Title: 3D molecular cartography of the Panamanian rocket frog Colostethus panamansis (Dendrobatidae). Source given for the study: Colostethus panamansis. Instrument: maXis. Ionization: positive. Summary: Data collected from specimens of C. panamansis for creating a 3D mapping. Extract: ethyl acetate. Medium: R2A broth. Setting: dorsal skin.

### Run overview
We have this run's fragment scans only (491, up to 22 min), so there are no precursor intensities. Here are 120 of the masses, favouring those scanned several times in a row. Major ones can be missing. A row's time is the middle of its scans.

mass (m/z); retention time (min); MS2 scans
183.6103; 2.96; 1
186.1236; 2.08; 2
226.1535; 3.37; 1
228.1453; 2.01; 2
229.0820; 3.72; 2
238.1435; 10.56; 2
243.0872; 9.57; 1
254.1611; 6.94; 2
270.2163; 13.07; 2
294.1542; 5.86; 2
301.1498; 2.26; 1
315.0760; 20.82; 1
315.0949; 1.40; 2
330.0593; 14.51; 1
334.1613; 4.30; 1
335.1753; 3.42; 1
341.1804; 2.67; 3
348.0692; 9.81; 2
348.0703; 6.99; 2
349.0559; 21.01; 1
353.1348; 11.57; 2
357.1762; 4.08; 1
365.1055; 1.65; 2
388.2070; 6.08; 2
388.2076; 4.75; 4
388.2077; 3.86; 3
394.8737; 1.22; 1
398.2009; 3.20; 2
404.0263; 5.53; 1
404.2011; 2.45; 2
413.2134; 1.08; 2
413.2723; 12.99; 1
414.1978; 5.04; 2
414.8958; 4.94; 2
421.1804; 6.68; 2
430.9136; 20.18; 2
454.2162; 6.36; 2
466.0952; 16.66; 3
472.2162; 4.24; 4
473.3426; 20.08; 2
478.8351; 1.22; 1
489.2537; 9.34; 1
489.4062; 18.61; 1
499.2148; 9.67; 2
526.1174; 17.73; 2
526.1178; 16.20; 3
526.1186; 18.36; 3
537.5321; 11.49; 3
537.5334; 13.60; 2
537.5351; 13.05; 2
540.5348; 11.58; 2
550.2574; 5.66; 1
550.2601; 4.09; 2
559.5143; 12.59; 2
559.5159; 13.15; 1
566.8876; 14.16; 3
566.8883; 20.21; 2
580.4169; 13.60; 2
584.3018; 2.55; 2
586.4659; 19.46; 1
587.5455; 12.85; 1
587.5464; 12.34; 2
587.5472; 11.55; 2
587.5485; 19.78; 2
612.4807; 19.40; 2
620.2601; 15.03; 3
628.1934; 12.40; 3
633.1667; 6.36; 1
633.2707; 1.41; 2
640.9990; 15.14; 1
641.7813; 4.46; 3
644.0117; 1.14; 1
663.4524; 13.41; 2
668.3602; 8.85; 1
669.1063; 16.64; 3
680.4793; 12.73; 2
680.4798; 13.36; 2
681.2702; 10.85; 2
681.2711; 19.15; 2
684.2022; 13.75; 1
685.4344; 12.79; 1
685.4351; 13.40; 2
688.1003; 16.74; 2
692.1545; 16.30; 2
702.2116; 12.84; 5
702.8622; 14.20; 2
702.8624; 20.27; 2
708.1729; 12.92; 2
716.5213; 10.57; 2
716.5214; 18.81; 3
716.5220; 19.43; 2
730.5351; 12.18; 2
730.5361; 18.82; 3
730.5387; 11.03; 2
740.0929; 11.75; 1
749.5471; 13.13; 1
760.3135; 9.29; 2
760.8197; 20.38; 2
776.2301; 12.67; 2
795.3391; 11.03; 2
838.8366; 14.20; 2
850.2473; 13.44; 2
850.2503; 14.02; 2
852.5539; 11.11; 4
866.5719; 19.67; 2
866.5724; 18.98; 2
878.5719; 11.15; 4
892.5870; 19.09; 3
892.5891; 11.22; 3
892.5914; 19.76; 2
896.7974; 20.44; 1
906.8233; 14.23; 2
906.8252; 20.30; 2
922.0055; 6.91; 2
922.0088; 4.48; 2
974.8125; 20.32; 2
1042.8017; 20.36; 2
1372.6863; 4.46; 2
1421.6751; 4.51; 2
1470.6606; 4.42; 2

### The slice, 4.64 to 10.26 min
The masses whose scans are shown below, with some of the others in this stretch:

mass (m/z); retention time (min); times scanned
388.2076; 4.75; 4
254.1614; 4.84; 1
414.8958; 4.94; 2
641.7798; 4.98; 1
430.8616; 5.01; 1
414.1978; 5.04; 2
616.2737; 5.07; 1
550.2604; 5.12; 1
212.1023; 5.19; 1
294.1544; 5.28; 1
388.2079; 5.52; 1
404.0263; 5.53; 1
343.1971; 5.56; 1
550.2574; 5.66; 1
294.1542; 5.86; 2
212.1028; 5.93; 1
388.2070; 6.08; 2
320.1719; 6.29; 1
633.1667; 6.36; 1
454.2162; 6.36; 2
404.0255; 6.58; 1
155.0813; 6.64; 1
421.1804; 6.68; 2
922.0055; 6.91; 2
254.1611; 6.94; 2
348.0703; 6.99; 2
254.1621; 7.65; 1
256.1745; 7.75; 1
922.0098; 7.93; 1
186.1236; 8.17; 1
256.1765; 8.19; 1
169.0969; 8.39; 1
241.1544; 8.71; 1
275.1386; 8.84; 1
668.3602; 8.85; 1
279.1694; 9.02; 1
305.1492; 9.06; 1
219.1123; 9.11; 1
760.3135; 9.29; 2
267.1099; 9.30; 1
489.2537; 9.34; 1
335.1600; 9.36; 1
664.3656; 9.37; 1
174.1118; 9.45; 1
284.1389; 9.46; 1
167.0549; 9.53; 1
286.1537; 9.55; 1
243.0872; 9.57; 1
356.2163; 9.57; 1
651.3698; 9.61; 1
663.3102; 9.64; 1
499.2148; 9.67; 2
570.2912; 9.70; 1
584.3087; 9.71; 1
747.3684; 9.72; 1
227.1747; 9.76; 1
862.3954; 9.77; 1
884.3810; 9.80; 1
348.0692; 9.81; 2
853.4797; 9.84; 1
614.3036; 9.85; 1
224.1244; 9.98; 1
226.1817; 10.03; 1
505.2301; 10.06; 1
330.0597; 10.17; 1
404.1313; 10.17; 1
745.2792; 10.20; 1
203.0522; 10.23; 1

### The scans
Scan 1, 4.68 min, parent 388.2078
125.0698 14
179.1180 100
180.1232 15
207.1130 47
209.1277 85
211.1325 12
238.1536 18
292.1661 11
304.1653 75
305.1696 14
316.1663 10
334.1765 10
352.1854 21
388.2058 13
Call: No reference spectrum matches. Tentative formulas, best first: C17H30N3O7+ 0.10. Losses from the precursor: 2 H2O to 352.1854, 3 H2O to 334.1765.

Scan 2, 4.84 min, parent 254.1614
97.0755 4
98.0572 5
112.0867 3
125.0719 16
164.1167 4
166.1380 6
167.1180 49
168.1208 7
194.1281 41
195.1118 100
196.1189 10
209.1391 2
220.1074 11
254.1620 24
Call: Ion C11H20N5O2+, likely [M+H]+ of C11H19N5O2; structure open. (p = 0.94).
Peak formulas, by exact mass: 254.1620 precursor; 196.1189 C8H14N5O+; 195.1118 C10H15N2O2+; 194.1281 C10H16N3O+; 167.1180 C9H15N2O+; 125.0719 C6H9N2O+
Ranked candidates for C11H19N5O2 [M+H]+: Verpacamide A, NC(N)=NCCCC1NC(=O)C2CCCN2C1=O: 0.34; something else: 0.66

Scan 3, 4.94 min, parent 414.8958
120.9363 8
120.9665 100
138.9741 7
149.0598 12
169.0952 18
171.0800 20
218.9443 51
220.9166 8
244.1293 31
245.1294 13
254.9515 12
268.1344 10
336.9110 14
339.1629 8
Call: Likely inorganic or metal-containing ion. A better scan would help confirm this. (p = 0.64)

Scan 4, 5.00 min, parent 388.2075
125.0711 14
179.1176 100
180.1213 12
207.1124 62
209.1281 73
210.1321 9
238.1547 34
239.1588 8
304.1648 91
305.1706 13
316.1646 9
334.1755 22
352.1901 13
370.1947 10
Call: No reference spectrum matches. Tentative formulas, best first: C17H30N3O7+ 0.46. Losses from the precursor: H2O to 370.1947, 3 H2O to 334.1755.

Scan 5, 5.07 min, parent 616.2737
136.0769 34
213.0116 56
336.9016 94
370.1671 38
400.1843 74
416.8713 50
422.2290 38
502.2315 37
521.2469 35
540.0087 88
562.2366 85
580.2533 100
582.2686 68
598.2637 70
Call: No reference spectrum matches. No formula scored well. Losses from the precursor: H2O to 598.2637, 2 H2O to 580.2533, 3 H2O to 562.2366.

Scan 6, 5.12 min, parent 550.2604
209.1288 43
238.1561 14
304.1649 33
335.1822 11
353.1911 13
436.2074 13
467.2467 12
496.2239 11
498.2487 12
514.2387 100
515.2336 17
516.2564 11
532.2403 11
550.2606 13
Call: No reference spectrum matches. No formula scored well. Losses from the precursor: 2 H2O to 514.2387, 3 H2O to 496.2239.

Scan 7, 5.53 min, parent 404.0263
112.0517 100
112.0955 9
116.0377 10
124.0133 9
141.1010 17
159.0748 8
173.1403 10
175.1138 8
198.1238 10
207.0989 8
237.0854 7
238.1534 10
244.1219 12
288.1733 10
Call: Tentative composition C9H16N3O11P2+. (p = 0.87).
Peak formulas, by exact mass: 207.0989 C7H15N2O5+; 159.0748 C6H11N2O3+; 141.1010 C7H13N2O+; 124.0133 C4H2N3O2+
Ranked candidates for C9H15N3O11P2 [M+H]+: Cytidine 5'-diphosphate, N=c1ccn(C2OC(COP(=O)(O)OP(=O)(O)O)C(O)C2O)c(O)n1: 0.34; something else: 0.66

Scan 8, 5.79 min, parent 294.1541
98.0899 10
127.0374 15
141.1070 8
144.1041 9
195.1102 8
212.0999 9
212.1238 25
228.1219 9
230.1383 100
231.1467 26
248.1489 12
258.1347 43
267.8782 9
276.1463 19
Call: Ion C12H24NO7+, likely [M+H]+ of C12H23NO7; structure open. (p = 0.81).
Peak formulas, by exact mass: 276.1463 C12H22NO6+; 258.1347 C12H20NO5+; 248.1489 C11H22NO5+; 230.1383 C11H20NO4+; 228.1219 C11H18NO4+; 127.0374 C6H7O3+

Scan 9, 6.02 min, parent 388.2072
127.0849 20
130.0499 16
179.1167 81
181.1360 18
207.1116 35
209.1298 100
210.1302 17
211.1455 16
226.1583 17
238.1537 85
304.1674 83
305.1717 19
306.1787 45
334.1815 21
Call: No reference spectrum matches. Tentative formulas, best first: C17H30N3O7+ 0.14.

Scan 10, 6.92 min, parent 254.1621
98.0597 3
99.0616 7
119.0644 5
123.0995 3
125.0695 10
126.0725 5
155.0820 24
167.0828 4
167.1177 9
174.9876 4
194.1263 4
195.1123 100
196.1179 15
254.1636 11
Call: Ion C11H20N5O2+, likely [M+H]+ of C11H19N5O2; structure open. (p = 0.95).
Peak formulas, by exact mass: 254.1636 precursor; 195.1123 C10H15N2O2+; 167.1177 C9H15N2O+; 155.0820 C7H11N2O2+
Ranked candidates for C11H19N5O2 [M+H]+: Verpacamide A, NC(N)=NCCCC1NC(=O)C2CCCN2C1=O: 0.39; something else: 0.61

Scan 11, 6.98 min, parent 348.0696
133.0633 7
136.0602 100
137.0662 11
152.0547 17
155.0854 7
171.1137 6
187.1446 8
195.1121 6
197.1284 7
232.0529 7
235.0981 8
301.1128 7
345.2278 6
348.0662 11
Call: Ion C10H15N5O7P+, likely [M+H]+ of C10H14N5O7P; structure open. (p = 0.88).
Peak formulas, by exact mass: 171.1137 C8H15N2O2+
Ranked candidates for C10H14N5O7P [M+H]+: adenosine 5'-monophosphate, Nc1ncnc2c1ncn2C1OC(COP(=O)(O)O)C(O)C1O: 0.22; 2'-Adenylic acid, Nc1ncnc2c1ncn2C1OC(CO)C(O)C1OP(=O)(O)O: 0.06; Alpha-adenosine monophosphate, Nc1ncnc2ncn(C3OC(COP(=O)(O)O)C(O)C3O)c12: 0.04; 3'-AMP, Nc1ncnc2c1ncn2C1OC(CO)C(OP(=O)(O)O)C1O: 0.03; something else: 0.65

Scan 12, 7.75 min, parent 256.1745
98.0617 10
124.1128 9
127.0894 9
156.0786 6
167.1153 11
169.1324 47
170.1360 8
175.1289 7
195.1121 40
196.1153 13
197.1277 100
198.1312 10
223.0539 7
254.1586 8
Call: Ion C11H22N5O2+, likely [M+H]+ of C11H21N5O2; structure open. (p = 0.96). Likely class: Carboxylic acids and derivatives.
Peak formulas, by exact mass: 197.1277 C10H17N2O2+; 195.1121 C10H15N2O2+; 169.1324 C9H17N2O+; 156.0786 C6H10N3O2+; 124.1128 C8H14N+; 98.0617 C5H8NO+
Ranked candidates for C11H21N5O2 [M+H]+: CC(C)C1NC(=O)C(CCCNC(=N)N)NC1=O (in silico): 0.17; something else: 0.83

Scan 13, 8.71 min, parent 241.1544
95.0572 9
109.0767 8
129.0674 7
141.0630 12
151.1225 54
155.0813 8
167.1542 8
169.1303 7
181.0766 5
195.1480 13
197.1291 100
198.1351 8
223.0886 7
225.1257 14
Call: Composition C12H21N2O3+; not identified further. (p = 0.99). Likely class: Carboxylic acids and derivatives.
Peak formulas, by exact mass: 225.1257 C11H17N2O3+; 197.1291 C10H17N2O2+; 195.1480 C11H19N2O+; 167.1542 C10H19N2+; 155.0813 C7H11N2O2+; 151.1225 C9H15N2+; 129.0674 C5H9N2O2+; 109.0767 C6H9N2+

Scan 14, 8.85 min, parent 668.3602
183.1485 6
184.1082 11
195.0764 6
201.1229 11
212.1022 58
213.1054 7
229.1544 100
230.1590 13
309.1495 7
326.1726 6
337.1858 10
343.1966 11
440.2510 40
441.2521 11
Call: Ion C30H50N7O10+, likely [M+H]+ of C30H49N7O10; structure open. (p = 0.98).
Peak formulas, by exact mass: 229.1544 C11H21N2O3+; 212.1022 C9H14N3O3+; 201.1229 C9H17N2O3+; 195.0764 C9H11N2O3+; 184.1082 C8H14N3O2+; 183.1485 C10H19N2O+

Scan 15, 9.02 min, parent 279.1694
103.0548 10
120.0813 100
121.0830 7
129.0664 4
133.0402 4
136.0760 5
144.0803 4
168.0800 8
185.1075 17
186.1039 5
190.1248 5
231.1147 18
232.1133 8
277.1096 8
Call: Ion C15H23N2O3+, likely [M+H]+ of C15H22N2O3; structure open. (p = 0.94). Likely class: Carboxylic acids and derivatives.
Peak formulas, by exact mass: 231.1147 C13H15N2O2+; 190.1248 C12H16NO+; 185.1075 C12H13N2+; 168.0800 C12H10N+; 136.0760 C8H10NO+; 129.0664 C5H9N2O2+; 120.0813 C8H10N+; 103.0548 C8H7+

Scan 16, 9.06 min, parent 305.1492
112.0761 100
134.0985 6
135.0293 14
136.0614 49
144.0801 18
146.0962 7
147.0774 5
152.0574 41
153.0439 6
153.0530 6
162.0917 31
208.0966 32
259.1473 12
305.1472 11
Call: Tentative composition C19H22NaO2+. Another ion of the same compound would help confirm this. Much of the strong signal is not assigned to this ion.

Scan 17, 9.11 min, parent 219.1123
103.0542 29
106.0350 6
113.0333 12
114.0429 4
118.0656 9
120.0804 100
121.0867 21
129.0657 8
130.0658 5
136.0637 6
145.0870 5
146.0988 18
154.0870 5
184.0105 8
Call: Ion C12H15N2O2+, likely [M+H]+ of C12H14N2O2; structure open. (p = 0.94). Likely class: Carboxylic acids and derivatives.
Peak formulas, by exact mass: 154.0870 C8H12NO2+; 130.0658 C9H8N+; 129.0657 C5H9N2O2+; 120.0804 C8H10N+; 118.0656 C8H8N+; 113.0333 C4H5N2O2+; 103.0542 C8H7+
Ranked candidates for C12H14N2O2 [M+H]+: Cyclo(L-Phe-Ala), CC1NC(=O)C(Cc2ccccc2)NC1=O: 0.13; something else: 0.87

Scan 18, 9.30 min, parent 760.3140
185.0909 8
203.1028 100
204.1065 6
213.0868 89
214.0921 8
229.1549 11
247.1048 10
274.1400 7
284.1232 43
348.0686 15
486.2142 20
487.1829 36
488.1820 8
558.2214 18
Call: Ion C34H46N7O13+, likely [M+H]+ of C34H45N7O13; structure open. (p = 0.83).
Peak formulas, by exact mass: 229.1549 C11H21N2O3+; 185.0909 C8H13N2O3+
Ranked candidates for C34H45N7O13 [M+H]+: CC(NC(=O)C(CC(=O)O)NC(=O)C1CCCN1C(=O)C(Cc1ccc(O)cc1)NC(=O)C1CCC(=O)N1)C(=O)N1CCCC1C(=O)NC(CO)C(=O)O (in silico): 0.17; something else: 0.83

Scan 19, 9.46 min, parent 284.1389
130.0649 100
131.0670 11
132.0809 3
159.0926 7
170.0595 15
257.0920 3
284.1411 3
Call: Ion C16H18N3O2+, likely [M+H]+ of C16H17N3O2; structure open. (p = 0.99).
Peak formulas, by exact mass: 284.1411 precursor; 170.0595 C11H8NO+; 159.0926 C10H11N2+; 130.0649 C9H8N+
Ranked candidates for C16H17N3O2 [M+H]+: cyclo(L-Trp-L-Pro), O=C1NC(Cc2c[nH]c3ccccc23)C(=O)N2CCCC12: 0.49; something else: 0.51

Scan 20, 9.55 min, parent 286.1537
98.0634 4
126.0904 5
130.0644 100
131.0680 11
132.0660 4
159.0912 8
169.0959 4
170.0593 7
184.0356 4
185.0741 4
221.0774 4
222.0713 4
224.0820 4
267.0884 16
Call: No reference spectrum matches. Tentative formulas, best first: C16H20N3O2+ 0.20.

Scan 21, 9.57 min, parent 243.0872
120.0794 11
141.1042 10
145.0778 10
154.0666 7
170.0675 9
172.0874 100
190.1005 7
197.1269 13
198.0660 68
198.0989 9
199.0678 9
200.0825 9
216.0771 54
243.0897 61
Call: Likely lumichrome, Cc1cc2nc3[nH]c(=O)[nH]c(=O)c3nc2cc1C (C12H10N4O2, [M+H]+). (p = 0.87).
Peak formulas, by exact mass: 243.0897 precursor; 216.0771 C11H10N3O2+; 200.0825 C11H10N3O+; 198.0660 C11H8N3O+; 172.0874 C10H10N3+; 154.0666 C11H8N+; 145.0778 C9H9N2+
Ranked candidates for C12H10N4O2 [M+H]+: lumichrome, Cc1cc2nc3[nH]c(=O)[nH]c(=O)c3nc2cc1C: 0.87; something else: 0.13

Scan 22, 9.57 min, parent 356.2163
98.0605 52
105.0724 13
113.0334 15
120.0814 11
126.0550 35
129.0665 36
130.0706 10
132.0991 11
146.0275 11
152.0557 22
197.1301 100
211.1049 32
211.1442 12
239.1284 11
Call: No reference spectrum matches. No formula scored well.

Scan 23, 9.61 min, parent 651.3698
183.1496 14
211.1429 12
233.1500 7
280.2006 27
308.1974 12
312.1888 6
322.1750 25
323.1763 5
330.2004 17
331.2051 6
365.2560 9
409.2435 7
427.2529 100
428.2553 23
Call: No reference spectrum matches. No formula scored well.

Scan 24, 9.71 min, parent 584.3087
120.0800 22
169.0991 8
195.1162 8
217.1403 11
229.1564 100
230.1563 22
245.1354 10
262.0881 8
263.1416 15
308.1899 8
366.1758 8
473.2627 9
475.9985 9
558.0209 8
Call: Ion C30H42N5O7+, likely [M+H]+ of C30H41N5O7; structure open. A better scan would help confirm this. (p = 0.78).
Peak formulas, by exact mass: 473.2627 C26H37N2O6+; 366.1758 C16H24N5O5+; 262.0881 C17H12NO2+; 245.1354 C19H17+; 230.1563 C15H20NO+; 195.1162 C15H15+; 169.0991 C8H13N2O2+; 120.0800 C8H10N+

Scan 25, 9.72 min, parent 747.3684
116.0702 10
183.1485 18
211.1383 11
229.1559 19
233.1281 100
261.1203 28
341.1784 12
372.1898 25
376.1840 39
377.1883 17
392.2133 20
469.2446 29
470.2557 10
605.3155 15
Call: Ion C39H51N6O9+, likely [M+H]+ of C39H50N6O9; structure open. (p = 0.89).
Peak formulas, by exact mass: 233.1281 C13H17N2O2+; 229.1559 C11H21N2O3+; 211.1383 C6H19N4O4+; 183.1485 C10H19N2O+; 116.0702 C5H10NO2+

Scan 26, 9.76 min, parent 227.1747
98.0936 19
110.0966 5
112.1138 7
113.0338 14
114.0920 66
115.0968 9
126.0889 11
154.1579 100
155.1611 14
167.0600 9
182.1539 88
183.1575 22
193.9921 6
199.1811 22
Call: Composition C12H23N2O2+; not identified further. (p = 1.00).
Peak formulas, by exact mass: 199.1811 C11H23N2O+; 182.1539 C11H20NO+; 154.1579 C10H20N+; 114.0920 C6H12NO+; 113.0338 C4H5N2O2+; 112.1138 C7H14N+; 110.0966 C7H12N+

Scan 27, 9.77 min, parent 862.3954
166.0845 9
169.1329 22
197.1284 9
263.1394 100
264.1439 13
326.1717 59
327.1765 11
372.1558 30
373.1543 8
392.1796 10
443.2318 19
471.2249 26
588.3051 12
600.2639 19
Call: Ion C43H56N7O12+, likely [M+H]+ of C43H55N7O12; structure open. (p = 0.80).
Peak formulas, by exact mass: 263.1394 C14H19N2O3+; 197.1284 C10H17N2O2+; 169.1329 C9H17N2O+

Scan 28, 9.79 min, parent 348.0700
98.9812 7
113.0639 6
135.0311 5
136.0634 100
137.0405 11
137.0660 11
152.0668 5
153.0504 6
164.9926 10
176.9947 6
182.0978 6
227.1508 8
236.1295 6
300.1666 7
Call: 3'-AMP, Nc1ncnc2c1ncn2C1OC(CO)C(OP(=O)(O)O)C1O or a close isomer (C10H14N5O7P, [M+H]+). (p = 0.93).
Peak formulas, by exact mass: 152.0668 C3H10N3O4+

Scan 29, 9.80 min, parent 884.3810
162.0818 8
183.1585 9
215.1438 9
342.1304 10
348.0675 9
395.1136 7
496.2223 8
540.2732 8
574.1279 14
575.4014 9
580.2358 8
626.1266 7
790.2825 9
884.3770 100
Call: Appears at about the same time as scan 27, and the two masses fit one molecule, C43H55N7O12, as [M+H]+ there and [M+Na]+ here. The ion is then C43H55N7NaO12+.
Peak formulas, by exact mass: 884.3770 precursor; 215.1438 C15H19O+

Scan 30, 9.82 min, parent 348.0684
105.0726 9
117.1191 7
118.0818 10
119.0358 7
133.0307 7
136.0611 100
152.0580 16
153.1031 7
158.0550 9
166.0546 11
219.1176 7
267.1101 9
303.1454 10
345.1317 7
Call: [M+H]+ of C10H14N5O7P; a weak lead is adenosine 5'-monophosphate, Nc1ncnc2c1ncn2C1OC(COP(=O)(O)O)C(O)C1O or something close to it. (p = 0.55).
Peak formulas, by exact mass: 158.0550 C5H8N3O3+; 153.1031 C8H13N2O+

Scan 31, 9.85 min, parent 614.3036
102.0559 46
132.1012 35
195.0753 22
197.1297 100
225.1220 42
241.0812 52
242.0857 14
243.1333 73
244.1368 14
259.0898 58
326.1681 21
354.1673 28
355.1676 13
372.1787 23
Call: Composition C27H44N5O11+; not identified further. (p = 0.91).
Peak formulas, by exact mass: 355.1676 C13H27N2O9+; 354.1673 C16H24N3O6+; 243.1333 C11H19N2O4+; 241.0812 C10H13N2O5+; 197.1297 C10H17N2O2+; 195.0753 C9H11N2O3+; 132.1012 C6H14NO2+; 102.0559 C4H8NO2+

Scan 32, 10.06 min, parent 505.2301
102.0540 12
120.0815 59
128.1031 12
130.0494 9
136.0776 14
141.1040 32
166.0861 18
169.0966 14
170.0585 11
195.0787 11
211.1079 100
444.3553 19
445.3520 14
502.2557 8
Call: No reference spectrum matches. No formula scored well. Low-mass fragments fit 141.1040 C7H13N2O+, 102.0540 C4H8NO2+.

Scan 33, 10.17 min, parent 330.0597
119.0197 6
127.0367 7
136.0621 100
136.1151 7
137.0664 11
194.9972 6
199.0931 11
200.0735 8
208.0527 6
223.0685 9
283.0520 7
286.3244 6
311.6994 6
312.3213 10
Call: Tentative composition C10H13N5O6P+. (p = 0.87).
Peak formulas, by exact mass: 194.9972 C7H4N2O3P+

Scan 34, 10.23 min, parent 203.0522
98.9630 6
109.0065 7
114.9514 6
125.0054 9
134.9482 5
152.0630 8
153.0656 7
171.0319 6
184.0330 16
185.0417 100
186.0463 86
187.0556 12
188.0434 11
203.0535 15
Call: [M+H]+ of C12H10OS; best candidate, uncertain: Diphenylsulfoxide, [O-][S+](c1ccccc1)c1ccccc1. A better scan would help confirm this. (p = 0.56).
Peak formulas, by exact mass: 203.0535 precursor; 185.0417 C12H9S+; 125.0054 C6H5OS+
Ranked candidates for C12H10OS [M+H]+: Diphenylsulfoxide, [O-][S+](c1ccccc1)c1ccccc1: 0.56; something else: 0.44

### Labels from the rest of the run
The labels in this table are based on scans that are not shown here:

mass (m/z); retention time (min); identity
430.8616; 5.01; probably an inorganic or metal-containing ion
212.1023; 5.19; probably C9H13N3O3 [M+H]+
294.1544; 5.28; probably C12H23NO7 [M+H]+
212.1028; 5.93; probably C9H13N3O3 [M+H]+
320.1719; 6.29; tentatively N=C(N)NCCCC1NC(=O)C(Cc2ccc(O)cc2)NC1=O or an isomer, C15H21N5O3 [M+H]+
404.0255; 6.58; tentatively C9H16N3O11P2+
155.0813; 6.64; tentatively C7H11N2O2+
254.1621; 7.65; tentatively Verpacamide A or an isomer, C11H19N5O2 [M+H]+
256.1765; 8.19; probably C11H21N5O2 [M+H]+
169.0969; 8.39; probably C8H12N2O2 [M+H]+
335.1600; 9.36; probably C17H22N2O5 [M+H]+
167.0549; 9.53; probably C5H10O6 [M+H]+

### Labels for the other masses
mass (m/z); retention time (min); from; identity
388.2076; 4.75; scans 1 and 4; unlabelled
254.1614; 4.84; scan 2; probably C11H19N5O2 [M+H]+
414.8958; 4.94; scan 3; probably an inorganic or metal-containing ion
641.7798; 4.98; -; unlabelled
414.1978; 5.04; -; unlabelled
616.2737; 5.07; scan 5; unlabelled
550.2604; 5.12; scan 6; unlabelled
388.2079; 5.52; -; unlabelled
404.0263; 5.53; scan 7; tentatively C9H16N3O11P2+
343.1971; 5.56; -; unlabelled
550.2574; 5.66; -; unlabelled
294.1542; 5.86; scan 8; probably C12H23NO7 [M+H]+
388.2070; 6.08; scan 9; unlabelled
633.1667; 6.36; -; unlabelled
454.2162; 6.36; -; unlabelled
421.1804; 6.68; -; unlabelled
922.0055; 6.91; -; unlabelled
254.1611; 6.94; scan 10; probably C11H19N5O2 [M+H]+
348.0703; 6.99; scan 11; probably C10H14N5O7P [M+H]+
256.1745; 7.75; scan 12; probably C11H21N5O2 [M+H]+
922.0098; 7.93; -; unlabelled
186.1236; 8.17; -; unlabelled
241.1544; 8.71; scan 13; C12H21N2O3+
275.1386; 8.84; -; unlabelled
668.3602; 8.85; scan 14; probably C30H49N7O10 [M+H]+
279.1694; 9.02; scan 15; probably C15H22N2O3 [M+H]+
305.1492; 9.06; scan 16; tentatively C19H22NaO2+ (the spectrum may be mixed)
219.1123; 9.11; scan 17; probably C12H14N2O2 [M+H]+
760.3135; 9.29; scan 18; probably C34H45N7O13 [M+H]+
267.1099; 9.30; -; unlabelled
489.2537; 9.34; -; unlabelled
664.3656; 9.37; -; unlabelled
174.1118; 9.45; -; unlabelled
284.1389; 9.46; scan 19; probably C16H17N3O2 [M+H]+
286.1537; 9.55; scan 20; unlabelled
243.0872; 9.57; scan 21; likely lumichrome, C12H10N4O2 [M+H]+
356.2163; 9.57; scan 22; unlabelled
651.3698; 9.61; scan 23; unlabelled
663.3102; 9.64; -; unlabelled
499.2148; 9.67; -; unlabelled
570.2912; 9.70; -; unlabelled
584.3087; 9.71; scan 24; probably C30H41N5O7 [M+H]+
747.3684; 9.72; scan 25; probably C39H50N6O9 [M+H]+
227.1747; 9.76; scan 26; C12H23N2O2+
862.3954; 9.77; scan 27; probably C43H55N7O12 [M+H]+
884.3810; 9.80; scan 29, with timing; probably [M+Na]+ of the molecule that gives 862.3954 (C43H55N7O12)
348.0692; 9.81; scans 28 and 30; 3'-AMP or an isomer, C10H14N5O7P [M+H]+
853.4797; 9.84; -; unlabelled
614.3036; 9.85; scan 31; C27H44N5O11+
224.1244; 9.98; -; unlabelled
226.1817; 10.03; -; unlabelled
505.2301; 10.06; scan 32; unlabelled
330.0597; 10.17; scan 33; tentatively C10H13N5O6P+
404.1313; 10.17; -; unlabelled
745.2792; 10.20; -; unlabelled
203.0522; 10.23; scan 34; tentatively Diphenylsulfoxide, C12H10OS [M+H]+, usually a lab contaminant

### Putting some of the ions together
- At 9.77 min, 2 masses probably come from one molecule, C43H55N7O12: 862.3954 [M+H]+ and 884.3810 [M+Na]+.